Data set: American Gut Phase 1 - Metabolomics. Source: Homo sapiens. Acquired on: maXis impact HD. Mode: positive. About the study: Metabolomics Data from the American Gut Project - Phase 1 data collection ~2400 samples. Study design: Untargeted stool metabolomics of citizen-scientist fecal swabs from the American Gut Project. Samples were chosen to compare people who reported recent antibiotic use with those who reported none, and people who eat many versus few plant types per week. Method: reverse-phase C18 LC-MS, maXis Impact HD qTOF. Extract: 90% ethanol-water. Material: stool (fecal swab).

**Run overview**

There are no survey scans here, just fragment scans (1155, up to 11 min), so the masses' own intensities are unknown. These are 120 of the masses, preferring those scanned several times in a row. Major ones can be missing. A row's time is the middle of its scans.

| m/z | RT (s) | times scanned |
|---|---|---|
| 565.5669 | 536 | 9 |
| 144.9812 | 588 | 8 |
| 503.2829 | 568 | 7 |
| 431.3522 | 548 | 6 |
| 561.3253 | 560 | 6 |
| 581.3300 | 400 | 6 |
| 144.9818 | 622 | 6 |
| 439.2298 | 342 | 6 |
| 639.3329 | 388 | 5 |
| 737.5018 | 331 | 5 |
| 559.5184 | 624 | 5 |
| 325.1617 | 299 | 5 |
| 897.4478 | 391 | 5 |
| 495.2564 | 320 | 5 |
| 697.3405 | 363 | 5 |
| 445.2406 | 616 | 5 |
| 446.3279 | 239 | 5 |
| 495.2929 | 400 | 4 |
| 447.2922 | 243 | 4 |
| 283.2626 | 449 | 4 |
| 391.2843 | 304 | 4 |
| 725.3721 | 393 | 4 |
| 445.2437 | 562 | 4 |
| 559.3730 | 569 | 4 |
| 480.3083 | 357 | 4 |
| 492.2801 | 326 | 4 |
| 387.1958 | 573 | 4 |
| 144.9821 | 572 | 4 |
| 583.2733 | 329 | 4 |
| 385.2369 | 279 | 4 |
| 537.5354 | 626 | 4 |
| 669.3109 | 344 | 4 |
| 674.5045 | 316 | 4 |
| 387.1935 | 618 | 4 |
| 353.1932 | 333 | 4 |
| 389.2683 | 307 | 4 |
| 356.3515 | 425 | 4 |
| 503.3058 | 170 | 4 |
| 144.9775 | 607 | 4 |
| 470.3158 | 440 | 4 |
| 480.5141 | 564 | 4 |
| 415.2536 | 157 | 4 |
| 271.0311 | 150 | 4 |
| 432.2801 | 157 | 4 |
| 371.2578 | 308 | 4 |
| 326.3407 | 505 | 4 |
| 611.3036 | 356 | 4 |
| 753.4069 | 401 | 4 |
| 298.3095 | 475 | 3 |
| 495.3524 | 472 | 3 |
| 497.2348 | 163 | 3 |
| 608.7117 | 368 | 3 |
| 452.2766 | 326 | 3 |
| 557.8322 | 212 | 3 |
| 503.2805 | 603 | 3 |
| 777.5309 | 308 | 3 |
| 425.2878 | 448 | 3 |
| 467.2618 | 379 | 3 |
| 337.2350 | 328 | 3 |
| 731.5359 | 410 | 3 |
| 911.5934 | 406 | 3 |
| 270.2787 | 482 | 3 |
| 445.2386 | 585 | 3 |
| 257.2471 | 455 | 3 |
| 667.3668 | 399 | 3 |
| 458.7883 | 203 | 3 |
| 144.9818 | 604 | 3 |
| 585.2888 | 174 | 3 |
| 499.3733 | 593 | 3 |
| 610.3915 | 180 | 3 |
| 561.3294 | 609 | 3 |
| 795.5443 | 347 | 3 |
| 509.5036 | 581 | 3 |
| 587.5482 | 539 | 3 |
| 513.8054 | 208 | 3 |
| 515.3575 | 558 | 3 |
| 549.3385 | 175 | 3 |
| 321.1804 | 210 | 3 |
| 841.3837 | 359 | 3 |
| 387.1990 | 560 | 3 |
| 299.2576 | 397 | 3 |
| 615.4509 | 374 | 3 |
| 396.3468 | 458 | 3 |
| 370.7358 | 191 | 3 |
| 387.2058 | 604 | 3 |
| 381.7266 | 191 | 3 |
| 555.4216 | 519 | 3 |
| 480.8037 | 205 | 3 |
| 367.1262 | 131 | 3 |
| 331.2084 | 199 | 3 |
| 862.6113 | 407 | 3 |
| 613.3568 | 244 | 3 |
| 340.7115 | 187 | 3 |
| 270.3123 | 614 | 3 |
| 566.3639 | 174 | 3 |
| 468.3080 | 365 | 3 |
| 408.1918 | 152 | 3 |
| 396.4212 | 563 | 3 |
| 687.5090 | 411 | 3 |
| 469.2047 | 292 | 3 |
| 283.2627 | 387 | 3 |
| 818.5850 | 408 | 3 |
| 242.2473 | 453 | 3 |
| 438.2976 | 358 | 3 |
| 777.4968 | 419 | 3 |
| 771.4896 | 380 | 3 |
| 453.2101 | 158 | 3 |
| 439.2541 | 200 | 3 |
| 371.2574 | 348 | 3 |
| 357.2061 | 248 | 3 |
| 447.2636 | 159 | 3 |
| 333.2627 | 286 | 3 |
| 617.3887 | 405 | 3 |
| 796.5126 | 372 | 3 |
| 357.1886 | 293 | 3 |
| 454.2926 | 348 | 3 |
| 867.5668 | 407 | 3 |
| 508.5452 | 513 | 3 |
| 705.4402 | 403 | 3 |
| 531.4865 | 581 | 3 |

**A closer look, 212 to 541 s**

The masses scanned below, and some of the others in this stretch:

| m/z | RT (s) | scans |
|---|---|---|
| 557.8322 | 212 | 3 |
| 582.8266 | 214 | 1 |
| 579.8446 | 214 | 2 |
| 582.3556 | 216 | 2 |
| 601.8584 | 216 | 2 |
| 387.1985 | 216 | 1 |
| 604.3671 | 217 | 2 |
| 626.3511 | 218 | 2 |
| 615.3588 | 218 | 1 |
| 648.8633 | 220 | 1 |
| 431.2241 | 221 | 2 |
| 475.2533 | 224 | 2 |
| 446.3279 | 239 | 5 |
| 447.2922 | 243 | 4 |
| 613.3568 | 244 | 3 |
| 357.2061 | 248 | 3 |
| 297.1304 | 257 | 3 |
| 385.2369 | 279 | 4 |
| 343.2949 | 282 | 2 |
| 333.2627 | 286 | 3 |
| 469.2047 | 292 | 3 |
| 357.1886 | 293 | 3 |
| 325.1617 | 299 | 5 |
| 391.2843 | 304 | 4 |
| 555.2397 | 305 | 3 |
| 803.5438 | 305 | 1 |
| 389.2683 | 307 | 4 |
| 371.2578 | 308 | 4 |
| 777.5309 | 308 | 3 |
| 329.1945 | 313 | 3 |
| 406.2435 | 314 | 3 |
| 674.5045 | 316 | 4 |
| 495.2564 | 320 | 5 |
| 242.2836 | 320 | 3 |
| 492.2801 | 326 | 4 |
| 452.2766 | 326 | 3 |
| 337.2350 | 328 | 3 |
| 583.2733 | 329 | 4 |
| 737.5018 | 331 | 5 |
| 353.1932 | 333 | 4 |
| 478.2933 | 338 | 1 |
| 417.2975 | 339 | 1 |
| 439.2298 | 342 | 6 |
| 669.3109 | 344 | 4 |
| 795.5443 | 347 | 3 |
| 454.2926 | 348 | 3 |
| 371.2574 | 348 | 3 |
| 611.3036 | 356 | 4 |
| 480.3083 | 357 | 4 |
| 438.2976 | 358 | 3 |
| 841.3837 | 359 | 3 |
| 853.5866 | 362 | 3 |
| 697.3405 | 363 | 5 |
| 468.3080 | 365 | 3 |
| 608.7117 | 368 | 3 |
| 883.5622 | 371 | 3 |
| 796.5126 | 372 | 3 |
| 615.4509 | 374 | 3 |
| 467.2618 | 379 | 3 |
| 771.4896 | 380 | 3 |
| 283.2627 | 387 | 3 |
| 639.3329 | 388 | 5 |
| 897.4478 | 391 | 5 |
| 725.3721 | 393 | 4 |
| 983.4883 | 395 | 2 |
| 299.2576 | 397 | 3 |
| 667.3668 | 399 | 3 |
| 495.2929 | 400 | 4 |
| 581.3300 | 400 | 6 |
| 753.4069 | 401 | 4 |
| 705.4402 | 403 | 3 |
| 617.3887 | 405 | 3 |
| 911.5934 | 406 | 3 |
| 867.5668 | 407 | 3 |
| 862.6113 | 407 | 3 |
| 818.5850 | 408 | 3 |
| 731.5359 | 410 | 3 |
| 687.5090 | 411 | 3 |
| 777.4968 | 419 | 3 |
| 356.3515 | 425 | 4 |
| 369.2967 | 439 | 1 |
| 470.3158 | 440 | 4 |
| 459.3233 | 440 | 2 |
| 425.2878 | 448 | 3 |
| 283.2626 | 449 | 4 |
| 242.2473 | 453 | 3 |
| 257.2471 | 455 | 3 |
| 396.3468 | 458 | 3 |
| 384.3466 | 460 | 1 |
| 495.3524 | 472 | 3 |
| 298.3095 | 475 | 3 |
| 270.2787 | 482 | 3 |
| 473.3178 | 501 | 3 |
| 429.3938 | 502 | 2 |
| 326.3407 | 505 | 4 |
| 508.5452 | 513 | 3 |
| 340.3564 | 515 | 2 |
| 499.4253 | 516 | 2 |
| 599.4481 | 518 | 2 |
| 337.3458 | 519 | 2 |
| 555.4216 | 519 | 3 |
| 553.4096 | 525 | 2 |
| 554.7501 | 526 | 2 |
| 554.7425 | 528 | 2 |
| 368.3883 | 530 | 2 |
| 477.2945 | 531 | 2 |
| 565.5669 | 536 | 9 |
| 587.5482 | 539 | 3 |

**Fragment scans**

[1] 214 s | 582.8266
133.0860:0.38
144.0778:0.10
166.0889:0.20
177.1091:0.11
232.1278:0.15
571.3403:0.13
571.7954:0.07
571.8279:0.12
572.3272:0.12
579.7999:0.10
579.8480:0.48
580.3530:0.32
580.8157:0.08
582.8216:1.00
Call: Fragments with one fitting formula: 133.0860 C6H13O3+. Possible markers: 133.0860 (polyethylene glycol unit).

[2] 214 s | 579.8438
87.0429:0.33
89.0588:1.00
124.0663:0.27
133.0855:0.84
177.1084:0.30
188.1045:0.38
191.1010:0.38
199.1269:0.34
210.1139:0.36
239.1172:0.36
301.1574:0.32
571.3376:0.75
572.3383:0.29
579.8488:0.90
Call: Fragments with one fitting formula: 89.0588 C4H9O2+, 87.0429 C4H7O2+. Possible markers: 89.0588 (polyethylene glycol unit).

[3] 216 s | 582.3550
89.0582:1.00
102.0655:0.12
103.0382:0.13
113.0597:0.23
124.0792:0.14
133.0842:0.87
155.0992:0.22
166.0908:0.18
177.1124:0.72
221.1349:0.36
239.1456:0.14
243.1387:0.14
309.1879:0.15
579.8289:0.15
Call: Fragments with one fitting formula: 103.0382 C4H7O3+, 102.0655 C3H8N3O+.

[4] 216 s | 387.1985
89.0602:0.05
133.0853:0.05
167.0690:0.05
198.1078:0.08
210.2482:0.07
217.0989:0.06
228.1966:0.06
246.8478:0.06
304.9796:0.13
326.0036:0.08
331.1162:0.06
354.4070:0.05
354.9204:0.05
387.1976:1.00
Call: Ion formula probably C17H32NaO8+. This ion alone may not settle the call.

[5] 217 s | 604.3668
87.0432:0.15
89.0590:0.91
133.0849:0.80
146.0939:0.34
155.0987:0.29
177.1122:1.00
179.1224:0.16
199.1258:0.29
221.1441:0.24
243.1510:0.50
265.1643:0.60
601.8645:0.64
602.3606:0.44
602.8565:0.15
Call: Ion formula probably C30H54NO11+. This scan alone may not settle the call. Estimated probability 0.85.
Fragment ions:
  87.0432 C4H7O2+
  89.0590 C4H9O2+
  133.0849 C6H13O3+
  177.1122 C8H17O4+
  265.1643 C12H25O6+

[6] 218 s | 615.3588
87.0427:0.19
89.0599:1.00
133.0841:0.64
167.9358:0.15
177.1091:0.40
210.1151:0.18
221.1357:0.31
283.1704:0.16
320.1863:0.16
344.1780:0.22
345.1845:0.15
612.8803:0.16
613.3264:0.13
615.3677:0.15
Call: Ion formula probably C28H55O14+. This ion alone may not settle the call. Much of the strong signal is not assigned to this ion.

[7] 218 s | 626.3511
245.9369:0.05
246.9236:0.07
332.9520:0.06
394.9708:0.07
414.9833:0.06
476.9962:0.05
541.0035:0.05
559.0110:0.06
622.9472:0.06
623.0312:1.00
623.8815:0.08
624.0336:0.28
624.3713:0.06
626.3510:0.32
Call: Ion formula probably C30H53NNaO11+. This ion alone may not settle the call. Much of the strong signal is not assigned to this ion.

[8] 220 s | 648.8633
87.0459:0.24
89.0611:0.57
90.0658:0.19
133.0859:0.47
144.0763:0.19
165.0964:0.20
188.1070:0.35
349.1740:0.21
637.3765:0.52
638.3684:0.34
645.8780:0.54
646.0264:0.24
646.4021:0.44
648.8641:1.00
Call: Fragments with one fitting formula: 144.0763 C5H10N3O2+, 133.0859 C6H13O3+. Possible markers: 133.0859 (polyethylene glycol unit).

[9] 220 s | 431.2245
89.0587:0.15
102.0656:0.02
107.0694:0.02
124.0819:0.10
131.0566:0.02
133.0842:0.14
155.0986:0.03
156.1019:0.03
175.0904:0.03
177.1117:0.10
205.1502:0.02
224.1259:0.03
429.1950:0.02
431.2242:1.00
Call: The ion is C19H36NaO9+. This ion alone may not settle the call.

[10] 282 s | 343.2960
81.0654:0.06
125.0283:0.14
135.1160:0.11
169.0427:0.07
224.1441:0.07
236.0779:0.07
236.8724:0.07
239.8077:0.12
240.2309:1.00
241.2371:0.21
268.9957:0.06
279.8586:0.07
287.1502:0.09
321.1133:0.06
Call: The ion is C19H39N2O3+. Estimated probability 0.98. Likely class: Carboxylic acids and derivatives.
Fragment ions:
  135.1160 C10H15+
  240.2309 C15H30NO+

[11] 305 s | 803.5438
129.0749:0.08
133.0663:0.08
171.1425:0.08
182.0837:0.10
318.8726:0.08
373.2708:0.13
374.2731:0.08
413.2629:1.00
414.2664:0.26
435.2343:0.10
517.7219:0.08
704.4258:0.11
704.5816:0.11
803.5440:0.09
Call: The ion is C48H76NaO8+. Estimated probability 0.95.
Fragment ions:
  413.2629 C24H38NaO4+
  704.4258 C41H61NaO8+•
  803.5440 C48H76NaO8+ (precursor)

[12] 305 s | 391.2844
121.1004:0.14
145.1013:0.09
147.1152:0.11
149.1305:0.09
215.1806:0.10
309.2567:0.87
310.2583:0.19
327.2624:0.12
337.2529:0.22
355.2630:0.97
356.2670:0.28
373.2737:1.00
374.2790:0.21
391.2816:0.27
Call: [M+H]+ of C24H38O4. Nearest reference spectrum 12-Ketolithocholic acid, O=C(O)CCC(C)C1CCC2C3CCC4CC(O)CCC4(C)C3CC(=O)C12C; the fit is partial, so an isomer is as likely. Compound class: Steroids and steroid derivatives.
Fragment ions:
  145.1013 C11H13+
  309.2567 C23H33+
  337.2529 C24H33O+
  355.2630 C24H35O2+
  373.2737 C24H37O3+
  391.2816 C24H39O4+ (precursor)

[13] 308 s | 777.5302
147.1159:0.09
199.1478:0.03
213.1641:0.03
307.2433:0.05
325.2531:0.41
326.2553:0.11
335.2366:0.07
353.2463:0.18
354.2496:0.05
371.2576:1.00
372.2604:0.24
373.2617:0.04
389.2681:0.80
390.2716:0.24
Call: The ion is C48H73O8+. Estimated probability 1.00. Likely class: Steroids and steroid derivatives.
Fragment ions:
  147.1159 C11H15+
  307.2433 C23H31+
  325.2531 C23H33O+
  335.2366 C24H31O+
  353.2463 C24H33O2+
  371.2576 C24H35O3+
  389.2681 C24H37O4+

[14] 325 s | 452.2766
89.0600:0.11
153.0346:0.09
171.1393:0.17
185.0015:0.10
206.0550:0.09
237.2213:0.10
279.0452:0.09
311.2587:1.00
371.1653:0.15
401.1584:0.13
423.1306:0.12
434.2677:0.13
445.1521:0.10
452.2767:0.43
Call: Level 3: LPE 16:1 | C21H42NO7P | [M+H]+.
Fragment ions:
  89.0600 C4H9O2+
  237.2213 C16H29O+
  311.2587 C19H35O3+
  434.2677 C21H41NO6P+
  452.2767 C21H43NO7P+ (precursor)

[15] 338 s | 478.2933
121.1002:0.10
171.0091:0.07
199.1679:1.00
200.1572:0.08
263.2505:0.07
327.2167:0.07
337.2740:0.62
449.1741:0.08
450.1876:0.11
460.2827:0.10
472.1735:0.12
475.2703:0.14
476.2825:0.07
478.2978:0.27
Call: Fragments are those of a lysophosphatidylethanolamine. Mass fits LPE 18:2, C23H44NO7P, as [M+H]+. The chain is known only by its carbons and double bonds.
Fragment ions:
  121.1002 C9H13+
  199.1679 C12H23O2+
  337.2740 C21H37O3+
  460.2827 C23H43NO6P+

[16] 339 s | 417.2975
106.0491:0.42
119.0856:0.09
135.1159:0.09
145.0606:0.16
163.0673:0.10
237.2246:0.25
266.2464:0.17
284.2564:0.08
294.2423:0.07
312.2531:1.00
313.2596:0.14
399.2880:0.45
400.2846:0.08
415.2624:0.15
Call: Likely formula C21H40N2O6 ([M+H]+, ion C21H41N2O6+). Estimated probability 0.94. Likely class: Carboxylic acids and derivatives.
Fragment ions:
  106.0491 C3H8NO3+
  119.0856 C9H11+
  135.1159 C10H15+
  145.0606 C5H9N2O3+
  266.2464 C17H32NO+
  284.2564 C17H34NO2+
  294.2423 C18H32NO2+
  312.2531 C18H34NO3+
Candidates for C21H40N2O6 [M+H]+, with the chance of each:
  CCCCCCCCCCCCCC(O)CC(=O)NCC(=O)NC(CO)C(=O)O (in silico), p=0.20
  CC(C)CCCCCCCCCCC(O)CC(=O)NCC(=O)NC(CO)C(=O)O (in silico), p=0.04
  none of these, p=0.76

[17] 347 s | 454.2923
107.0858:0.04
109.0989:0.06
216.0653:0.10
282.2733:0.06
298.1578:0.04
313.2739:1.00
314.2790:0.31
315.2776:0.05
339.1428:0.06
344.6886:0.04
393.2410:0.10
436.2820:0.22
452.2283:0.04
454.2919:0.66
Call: Lipid: LPE 16:0 (C21H44NO7P, [M+H]+).
Fragment ions:
  313.2739 C19H37O3+
  393.2410 C19H38O6P+
  436.2820 C21H43NO6P+
  454.2919 C21H45NO7P+ (precursor)

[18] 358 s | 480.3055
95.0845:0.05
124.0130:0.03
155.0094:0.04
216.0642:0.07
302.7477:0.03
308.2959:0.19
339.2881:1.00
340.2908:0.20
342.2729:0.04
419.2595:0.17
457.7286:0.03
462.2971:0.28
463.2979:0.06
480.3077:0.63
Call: Lipid: LPE 18:1 (C23H46NO7P, [M+H]+).
Fragment ions:
  95.0845 C7H11+
  308.2959 C20H38NO+
  339.2881 C21H39O3+
  462.2971 C23H45NO6P+
  480.3077 C23H47NO7P+ (precursor)

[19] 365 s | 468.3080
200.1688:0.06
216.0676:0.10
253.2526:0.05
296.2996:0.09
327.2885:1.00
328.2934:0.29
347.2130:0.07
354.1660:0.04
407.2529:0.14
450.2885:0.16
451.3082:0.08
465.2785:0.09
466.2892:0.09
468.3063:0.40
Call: LPE 17:0, C22H46NO7P, [M+H]+; lysophosphatidylethanolamine by its class-specific fragments.
Fragment ions:
  253.2526 C17H33O+
  327.2885 C20H39O3+
  354.1660 C14H29NO7P+
  407.2529 C20H40O6P+
  468.3063 C22H47NO7P+ (precursor)

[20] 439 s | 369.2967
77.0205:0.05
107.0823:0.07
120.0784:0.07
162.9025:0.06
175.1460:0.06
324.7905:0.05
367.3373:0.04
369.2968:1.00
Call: Likely formula C20H42O4 ([M+Na]+, ion C20H42NaO4+). Estimated probability 0.91. Likely class: Organooxygen compounds. This ion alone may not settle the call.

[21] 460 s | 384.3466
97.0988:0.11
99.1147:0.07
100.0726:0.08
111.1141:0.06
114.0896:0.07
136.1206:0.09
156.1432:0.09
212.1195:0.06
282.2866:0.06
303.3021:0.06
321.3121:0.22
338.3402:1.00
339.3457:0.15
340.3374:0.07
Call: The ion is C23H46NO3+. Estimated probability 0.99.
Fragment ions:
  338.3402 C22H44NO+

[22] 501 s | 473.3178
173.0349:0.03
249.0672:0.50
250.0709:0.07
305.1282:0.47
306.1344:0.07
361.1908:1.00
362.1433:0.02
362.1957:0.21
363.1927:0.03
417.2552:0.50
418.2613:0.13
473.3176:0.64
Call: Likely formula C29H45O3P ([M+H]+, ion C29H46O3P+). Estimated probability 0.94. Likely class: Benzene and substituted derivatives.
Fragment ions:
  249.0672 C13H14O3P+
  305.1282 C17H22O3P+
  361.1908 C21H30O3P+
  417.2552 C25H38O3P+
  473.3176 C29H46O3P+ (precursor)
Candidates for C29H45O3P [M+H]+, with the chance of each:
  CC(C)(C)c1ccc(OP(C)(=O)Oc2ccc(C(C)(C)C)cc2C(C)(C)C)c(C(C)(C)C)c1, p=0.25
  bis(2,4-ditert-butylphenyl) methyl phosphite, COP(Oc1ccc(C(C)(C)C)cc1C(C)(C)C)Oc1ccc(C(C)(C)C)cc1C(C)(C)C, p=0.14
  Cc1cc(C(C)(C)C)c(OP(O)Oc2ccc(C(C)(C)C)cc2C(C)(C)C)c(C(C)(C)C)c1, p=0.11
  none of these, p=0.50

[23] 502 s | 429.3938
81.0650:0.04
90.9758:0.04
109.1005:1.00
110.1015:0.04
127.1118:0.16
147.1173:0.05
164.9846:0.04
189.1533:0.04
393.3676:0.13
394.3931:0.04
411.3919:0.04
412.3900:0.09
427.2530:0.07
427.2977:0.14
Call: The ion is C26H53O4+. This scan alone may not settle the call. Estimated probability 0.91.
Fragment ions:
  109.1005 C8H13+
  127.1118 C8H15O+
  147.1173 C11H15+

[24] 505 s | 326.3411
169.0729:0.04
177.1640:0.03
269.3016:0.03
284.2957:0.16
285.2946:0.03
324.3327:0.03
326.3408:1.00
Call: Ion formula probably C21H44NO+. Estimated probability 0.85.
Fragment ions:
  177.1640 C13H21+
  284.2957 C18H38NO+
  326.3408 C21H44NO+ (precursor)
Candidates for C21H43NO [M+H]+, with the chance of each:
  N-propan-2-yloctadecanamide, CCCCCCCCCCCCCCCCCC(=O)NC(C)C, p=0.14
  16-methyl-N-propan-2-ylheptadecanamide, CC(C)CCCCCCCCCCCCCCC(=O)NC(C)C, p=0.03
  none of these, p=0.83

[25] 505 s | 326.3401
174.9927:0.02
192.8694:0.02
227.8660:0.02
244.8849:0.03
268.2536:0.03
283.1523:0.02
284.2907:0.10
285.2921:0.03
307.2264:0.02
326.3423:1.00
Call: The ion is C21H44NO+. This scan alone may not settle the call.

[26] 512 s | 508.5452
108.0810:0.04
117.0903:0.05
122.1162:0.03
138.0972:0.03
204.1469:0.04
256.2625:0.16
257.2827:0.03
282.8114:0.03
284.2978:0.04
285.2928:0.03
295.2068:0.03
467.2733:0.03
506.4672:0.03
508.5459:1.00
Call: Ion formula probably C34H70NO+.

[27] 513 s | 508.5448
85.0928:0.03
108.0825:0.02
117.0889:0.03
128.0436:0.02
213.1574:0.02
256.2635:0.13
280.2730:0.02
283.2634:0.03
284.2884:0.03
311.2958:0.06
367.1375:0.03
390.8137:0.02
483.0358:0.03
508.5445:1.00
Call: Ion formula probably C34H70NO+.

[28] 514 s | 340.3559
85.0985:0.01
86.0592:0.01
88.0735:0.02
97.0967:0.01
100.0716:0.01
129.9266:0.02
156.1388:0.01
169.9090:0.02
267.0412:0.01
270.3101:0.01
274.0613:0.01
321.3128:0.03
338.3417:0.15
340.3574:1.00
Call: The ion is C22H46NO+. This scan alone may not settle the call.

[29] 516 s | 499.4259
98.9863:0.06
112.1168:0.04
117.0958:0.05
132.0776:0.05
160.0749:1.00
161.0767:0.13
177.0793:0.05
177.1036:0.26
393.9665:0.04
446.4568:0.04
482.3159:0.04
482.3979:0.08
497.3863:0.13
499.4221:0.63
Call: [M+H]+ of C32H54N2O2; probably N-behenoyl-5-hydroxytryptamide, CCCCCCCCCCCCCCCCCCCCCC(=O)NCCc1c[nH]c2ccc(O)cc12 or a near isomer. Estimated probability 0.75. Likely class: Indoles and derivatives.
Fragment ions:
  160.0749 C10H10NO+
  482.3979 C32H52NO2+
  499.4221 C32H55N2O2+ (precursor)
Candidates for C32H54N2O2 [M+H]+, with the chance of each:
  N-behenoyl-5-hydroxytryptamide, CCCCCCCCCCCCCCCCCCCCCC(=O)NCCc1c[nH]c2ccc(O)cc12, p=0.43
  N-[2-(1-hydroxyindol-3-yl)ethyl]docosanamide, CCCCCCCCCCCCCCCCCCCCCC(=O)NCCc1cn(O)c2ccccc12, p=0.03
  none of these, p=0.54

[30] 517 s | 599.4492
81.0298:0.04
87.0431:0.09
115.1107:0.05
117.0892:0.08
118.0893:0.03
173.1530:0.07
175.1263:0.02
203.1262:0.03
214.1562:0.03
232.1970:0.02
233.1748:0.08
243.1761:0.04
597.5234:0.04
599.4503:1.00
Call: Ion formula probably C32H64NaO8+. This ion alone may not settle the call.

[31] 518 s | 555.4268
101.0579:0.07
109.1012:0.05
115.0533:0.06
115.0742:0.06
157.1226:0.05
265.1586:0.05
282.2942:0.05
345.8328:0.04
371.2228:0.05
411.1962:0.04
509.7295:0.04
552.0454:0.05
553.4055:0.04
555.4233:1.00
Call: Ion formula probably C30H60NaO7+. This scan alone may not settle the call.

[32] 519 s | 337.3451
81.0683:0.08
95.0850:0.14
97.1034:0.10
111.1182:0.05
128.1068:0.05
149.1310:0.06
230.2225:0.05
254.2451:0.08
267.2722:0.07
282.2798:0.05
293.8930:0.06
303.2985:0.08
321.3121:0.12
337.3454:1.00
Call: Ion formula probably C23H45O+. This scan alone may not settle the call.

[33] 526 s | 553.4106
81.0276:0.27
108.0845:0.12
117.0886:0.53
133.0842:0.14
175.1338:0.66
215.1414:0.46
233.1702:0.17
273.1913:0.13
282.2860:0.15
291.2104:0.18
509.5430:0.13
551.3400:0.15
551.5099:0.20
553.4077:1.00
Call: Ion formula probably C30H58NaO7+. This scan alone may not settle the call.

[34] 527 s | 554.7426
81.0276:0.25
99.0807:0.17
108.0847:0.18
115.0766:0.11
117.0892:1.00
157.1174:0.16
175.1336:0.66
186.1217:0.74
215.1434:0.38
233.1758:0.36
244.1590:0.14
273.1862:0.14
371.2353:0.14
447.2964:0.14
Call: Fragments with one fitting formula: 99.0807 C6H11O+.

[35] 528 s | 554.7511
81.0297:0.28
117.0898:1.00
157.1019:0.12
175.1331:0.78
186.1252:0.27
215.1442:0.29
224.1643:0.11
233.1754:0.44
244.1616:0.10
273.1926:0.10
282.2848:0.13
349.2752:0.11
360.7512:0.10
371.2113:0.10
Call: Not annotated.

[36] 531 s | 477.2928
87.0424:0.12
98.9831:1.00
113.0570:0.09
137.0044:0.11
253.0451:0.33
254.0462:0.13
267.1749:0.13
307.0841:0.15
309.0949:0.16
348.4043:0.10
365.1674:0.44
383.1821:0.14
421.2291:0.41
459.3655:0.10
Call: Losses from the precursor: C4H8 to 421.2291.

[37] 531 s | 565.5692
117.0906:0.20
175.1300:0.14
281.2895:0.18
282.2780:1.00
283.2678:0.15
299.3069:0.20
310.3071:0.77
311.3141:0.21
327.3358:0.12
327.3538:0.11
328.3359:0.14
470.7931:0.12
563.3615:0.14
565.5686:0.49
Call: Ion formula probably C36H73N2O2+. This scan alone may not settle the call.

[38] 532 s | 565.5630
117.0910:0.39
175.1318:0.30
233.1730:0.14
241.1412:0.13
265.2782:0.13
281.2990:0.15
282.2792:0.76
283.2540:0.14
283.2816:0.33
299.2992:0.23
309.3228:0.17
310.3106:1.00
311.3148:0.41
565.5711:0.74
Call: Fragments with one fitting formula: 117.0910 C6H13O2+.

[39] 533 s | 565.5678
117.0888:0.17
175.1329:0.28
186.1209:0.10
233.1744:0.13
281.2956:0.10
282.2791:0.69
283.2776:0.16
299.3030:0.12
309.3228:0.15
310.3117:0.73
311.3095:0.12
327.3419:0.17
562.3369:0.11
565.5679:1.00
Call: Ion formula probably C36H73N2O2+.

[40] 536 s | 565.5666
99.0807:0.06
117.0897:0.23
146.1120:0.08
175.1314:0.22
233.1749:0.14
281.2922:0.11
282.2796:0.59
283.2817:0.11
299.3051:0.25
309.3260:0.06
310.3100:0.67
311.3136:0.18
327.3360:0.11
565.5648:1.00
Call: [M+H]+ of C36H72N2O2; probably N-[2-(hexadecanoylamino)ethyl]octadecanamide, CCCCCCCCCCCCCCCCCC(=O)NCCNC(=O)CCCCCCCCCCCCCCC or a near isomer. Estimated probability 0.77. Likely class: Fatty Acyls.
Fragment ions:
  99.0807 C6H11O+
  282.2796 C18H36NO+
  299.3051 C18H39N2O+
  309.3260 C20H41N2+
  310.3100 C20H40NO+
  327.3360 C20H43N2O+
  565.5648 C36H73N2O2+ (precursor)

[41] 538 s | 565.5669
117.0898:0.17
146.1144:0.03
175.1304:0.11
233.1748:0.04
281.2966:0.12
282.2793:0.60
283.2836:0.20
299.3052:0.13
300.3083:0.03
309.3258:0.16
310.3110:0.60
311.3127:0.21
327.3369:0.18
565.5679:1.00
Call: [M+H]+ of C36H72N2O2; probably N-[2-(hexadecanoylamino)ethyl]octadecanamide, CCCCCCCCCCCCCCCCCC(=O)NCCNC(=O)CCCCCCCCCCCCCCC or a near isomer. Estimated probability 0.73. Likely class: Fatty Acyls. This scan alone may not settle the call.
Fragment ions:
  117.0898 C6H13O2+
  282.2793 C18H36NO+
  299.3052 C18H39N2O+
  309.3258 C20H41N2+
  310.3110 C20H40NO+
  327.3369 C20H43N2O+
  565.5679 C36H73N2O2+ (precursor)

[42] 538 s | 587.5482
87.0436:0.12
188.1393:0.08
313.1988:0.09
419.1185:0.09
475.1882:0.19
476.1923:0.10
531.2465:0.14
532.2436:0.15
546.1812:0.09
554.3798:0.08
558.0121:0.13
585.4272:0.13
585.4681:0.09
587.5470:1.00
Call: Appears at about the same time as scan 40, and together they fit one molecule, C36H72N2O2, as [M+H]+ there and [M+Na]+ here. So this ion is probably C36H72N2NaO2+.

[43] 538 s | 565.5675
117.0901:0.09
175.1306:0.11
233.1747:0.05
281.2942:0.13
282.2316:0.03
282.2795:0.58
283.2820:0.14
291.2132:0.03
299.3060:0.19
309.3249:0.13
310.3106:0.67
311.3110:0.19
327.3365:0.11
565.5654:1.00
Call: [M+H]+ of C36H72N2O2; probably N-[2-(hexadecanoylamino)ethyl]octadecanamide, CCCCCCCCCCCCCCCCCC(=O)NCCNC(=O)CCCCCCCCCCCCCCC or a near isomer. Estimated probability 0.72.
Fragment ions:
  117.0901 C6H13O2+
  281.2942 C18H37N2+
  282.2795 C18H36NO+
  299.3060 C18H39N2O+
  309.3249 C20H41N2+
  310.3106 C20H40NO+
  327.3365 C20H43N2O+
  565.5654 C36H73N2O2+ (precursor)

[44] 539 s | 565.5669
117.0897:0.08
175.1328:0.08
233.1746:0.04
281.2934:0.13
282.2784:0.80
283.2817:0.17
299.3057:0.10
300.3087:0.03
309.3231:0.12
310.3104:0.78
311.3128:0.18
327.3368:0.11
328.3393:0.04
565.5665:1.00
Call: [M+H]+ of C36H72N2O2; probably N-[2-(hexadecanoylamino)ethyl]octadecanamide, CCCCCCCCCCCCCCCCCC(=O)NCCNC(=O)CCCCCCCCCCCCCCC or a near isomer. Estimated probability 0.72. Likely class: Fatty Acyls.
Fragment ions:
  281.2934 C18H37N2+
  282.2784 C18H36NO+
  299.3057 C18H39N2O+
  310.3104 C20H40NO+
  327.3368 C20H43N2O+
  565.5665 C36H73N2O2+ (precursor)

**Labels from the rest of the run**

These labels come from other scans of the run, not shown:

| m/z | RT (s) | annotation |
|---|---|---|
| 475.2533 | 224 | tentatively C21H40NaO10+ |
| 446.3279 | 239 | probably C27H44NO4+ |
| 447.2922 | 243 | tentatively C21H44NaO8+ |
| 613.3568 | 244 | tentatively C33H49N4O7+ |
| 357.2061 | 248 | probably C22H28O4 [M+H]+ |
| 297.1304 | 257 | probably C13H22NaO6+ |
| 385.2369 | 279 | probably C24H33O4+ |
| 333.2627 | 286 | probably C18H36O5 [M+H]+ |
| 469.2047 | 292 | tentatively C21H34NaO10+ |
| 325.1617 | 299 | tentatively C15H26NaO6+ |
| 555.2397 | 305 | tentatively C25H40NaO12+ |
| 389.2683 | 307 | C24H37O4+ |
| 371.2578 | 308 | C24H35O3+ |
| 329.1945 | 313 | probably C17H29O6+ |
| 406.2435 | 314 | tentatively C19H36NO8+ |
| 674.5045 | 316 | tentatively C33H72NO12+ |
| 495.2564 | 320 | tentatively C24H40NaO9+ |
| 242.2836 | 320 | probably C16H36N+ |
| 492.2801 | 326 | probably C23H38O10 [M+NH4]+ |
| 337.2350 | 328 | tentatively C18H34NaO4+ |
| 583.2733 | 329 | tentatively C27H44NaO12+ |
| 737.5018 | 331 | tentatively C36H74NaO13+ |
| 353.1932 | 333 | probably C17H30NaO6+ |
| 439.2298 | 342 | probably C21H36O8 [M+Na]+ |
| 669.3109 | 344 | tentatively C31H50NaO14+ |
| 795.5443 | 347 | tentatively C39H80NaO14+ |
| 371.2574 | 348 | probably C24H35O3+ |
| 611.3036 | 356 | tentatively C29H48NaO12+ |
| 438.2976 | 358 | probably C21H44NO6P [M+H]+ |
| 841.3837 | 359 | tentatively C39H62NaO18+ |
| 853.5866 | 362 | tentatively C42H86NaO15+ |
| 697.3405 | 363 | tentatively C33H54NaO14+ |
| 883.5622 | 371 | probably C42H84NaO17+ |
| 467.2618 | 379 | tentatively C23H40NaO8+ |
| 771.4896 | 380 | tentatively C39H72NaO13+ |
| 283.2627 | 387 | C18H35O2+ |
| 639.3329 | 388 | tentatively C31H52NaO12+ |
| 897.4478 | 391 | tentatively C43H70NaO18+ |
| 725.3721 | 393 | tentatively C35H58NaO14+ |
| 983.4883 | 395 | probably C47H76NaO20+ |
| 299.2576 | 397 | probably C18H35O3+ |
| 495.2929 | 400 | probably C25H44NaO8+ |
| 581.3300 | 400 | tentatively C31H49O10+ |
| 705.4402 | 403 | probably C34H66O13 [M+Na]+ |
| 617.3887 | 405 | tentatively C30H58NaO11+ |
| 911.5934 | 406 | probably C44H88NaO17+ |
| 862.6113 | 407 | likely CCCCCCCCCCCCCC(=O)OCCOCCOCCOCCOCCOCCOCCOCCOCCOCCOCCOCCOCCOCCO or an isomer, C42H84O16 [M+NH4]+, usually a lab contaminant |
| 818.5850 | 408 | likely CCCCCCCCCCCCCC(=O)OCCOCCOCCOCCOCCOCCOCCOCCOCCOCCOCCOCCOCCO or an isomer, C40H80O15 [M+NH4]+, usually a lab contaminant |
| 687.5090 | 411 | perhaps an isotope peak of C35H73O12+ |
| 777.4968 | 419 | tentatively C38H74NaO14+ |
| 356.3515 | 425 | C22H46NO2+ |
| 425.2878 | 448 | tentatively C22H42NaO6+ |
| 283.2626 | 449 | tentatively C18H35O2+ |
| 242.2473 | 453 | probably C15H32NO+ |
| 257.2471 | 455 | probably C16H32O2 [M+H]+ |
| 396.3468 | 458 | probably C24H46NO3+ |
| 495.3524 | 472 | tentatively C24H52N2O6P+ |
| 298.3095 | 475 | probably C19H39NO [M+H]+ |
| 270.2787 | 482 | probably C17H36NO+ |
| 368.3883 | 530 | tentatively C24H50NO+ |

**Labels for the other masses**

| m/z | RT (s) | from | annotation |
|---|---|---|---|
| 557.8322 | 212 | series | likely an ethoxylated polymer, one of a series with steps of C2H4O |
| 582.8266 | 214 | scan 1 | unassigned |
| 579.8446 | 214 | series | likely an ethoxylated polymer, one of a series with steps of C2H4O |
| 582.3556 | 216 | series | likely an ethoxylated polymer, one of a series with steps of C2H4O |
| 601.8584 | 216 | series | likely an ethoxylated polymer, one of a series with steps of C2H4O |
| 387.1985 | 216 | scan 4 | tentatively C17H32NaO8+ |
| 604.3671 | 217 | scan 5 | tentatively C30H54NO11+, in a PEG-type series, so probably a contaminant |
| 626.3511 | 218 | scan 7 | tentatively C30H53NNaO11+ (the spectrum may be mixed) |
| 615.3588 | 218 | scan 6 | tentatively C28H55O14+ (the spectrum may be mixed), in a PEG-type series, so probably a contaminant |
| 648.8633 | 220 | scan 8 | unassigned |
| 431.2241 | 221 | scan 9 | probably C19H36NaO9+ |
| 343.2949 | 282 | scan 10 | C19H39N2O3+ |
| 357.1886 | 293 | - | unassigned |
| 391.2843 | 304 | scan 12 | tentatively 12-Ketolithocholic acid or an isomer, C24H38O4 [M+H]+ |
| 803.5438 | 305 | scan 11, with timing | probably [2M+Na]+ of the molecule that gives 391.2843 (tentatively 12-Ketolithocholic acid or an isomer) |
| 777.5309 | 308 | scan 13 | C48H73O8+ |
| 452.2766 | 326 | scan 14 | LPE 16:1, C21H42NO7P [M+H]+ |
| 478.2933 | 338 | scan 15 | LPE 18:2, C23H44NO7P [M+H]+ |
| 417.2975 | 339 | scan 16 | probably C21H40N2O6 [M+H]+ |
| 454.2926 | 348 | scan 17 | LPE 16:0, C21H44NO7P [M+H]+ |
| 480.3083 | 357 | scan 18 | LPE 18:1, C23H46NO7P [M+H]+ |
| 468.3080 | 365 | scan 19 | LPE 17:0, C22H46NO7P [M+H]+ |
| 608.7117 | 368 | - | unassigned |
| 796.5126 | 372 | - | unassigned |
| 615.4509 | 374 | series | likely an ethoxylated polymer, one of a series with steps of C2H4O |
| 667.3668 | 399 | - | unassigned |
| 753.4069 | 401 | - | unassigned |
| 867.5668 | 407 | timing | probably [M+Na]+ of the molecule that gives 862.6113 (C42H84O16), usually a lab contaminant |
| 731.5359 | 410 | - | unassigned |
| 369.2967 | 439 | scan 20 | probably C20H42O4 [M+Na]+ |
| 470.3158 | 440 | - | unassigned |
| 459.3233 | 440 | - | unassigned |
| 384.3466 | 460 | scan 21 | C23H46NO3+ |
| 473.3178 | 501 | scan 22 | probably C29H45O3P [M+H]+ |
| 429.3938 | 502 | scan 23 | probably C26H53O4+ |
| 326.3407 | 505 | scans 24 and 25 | tentatively C21H44NO+ |
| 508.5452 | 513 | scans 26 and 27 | tentatively C34H70NO+ |
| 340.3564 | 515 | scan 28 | probably C22H46NO+ |
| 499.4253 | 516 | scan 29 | likely N-behenoyl-5-hydroxytryptamide or an isomer, C32H54N2O2 [M+H]+ |
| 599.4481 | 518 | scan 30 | tentatively C32H64NaO8+ |
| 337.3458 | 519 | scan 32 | tentatively C23H45O+ |
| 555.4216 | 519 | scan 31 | tentatively C30H60NaO7+ |
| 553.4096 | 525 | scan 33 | tentatively C30H58NaO7+ |
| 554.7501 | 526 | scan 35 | unassigned |
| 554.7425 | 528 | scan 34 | unassigned |
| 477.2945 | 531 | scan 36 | unassigned |
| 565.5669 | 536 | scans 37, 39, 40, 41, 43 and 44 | likely N-[2-(hexadecanoylamino)ethyl]octadecanamide or an isomer, C36H72N2O2 [M+H]+, usually a lab contaminant |
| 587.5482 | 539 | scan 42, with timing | probably [M+Na]+ of the molecule that gives 565.5669 (likely N-[2-(hexadecanoylamino)ethyl]octadecanamide or an isomer), usually a lab contaminant |

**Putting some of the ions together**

- At 304 s, 2 masses probably come from one molecule, tentatively 12-Ketolithocholic acid or an isomer (C24H38O4): 391.2843 [M+H]+ and 803.5438 [2M+Na]+.
- At 407 s, 2 masses probably come from one molecule, likely CCCCCCCCCCCCCC(=O)OCCOCCOCCOCCOCCOCCOCCOCCOCCOCCOCCOCCOCCOCCO or an isomer (C42H84O16), usually a lab contaminant: 862.6113 [M+NH4]+ and 867.5668 [M+Na]+.
- At 536 s, 2 masses probably come from one molecule, likely N-[2-(hexadecanoylamino)ethyl]octadecanamide or an isomer (C36H72N2O2), usually a lab contaminant: 565.5669 [M+H]+ and 587.5482 [M+Na]+.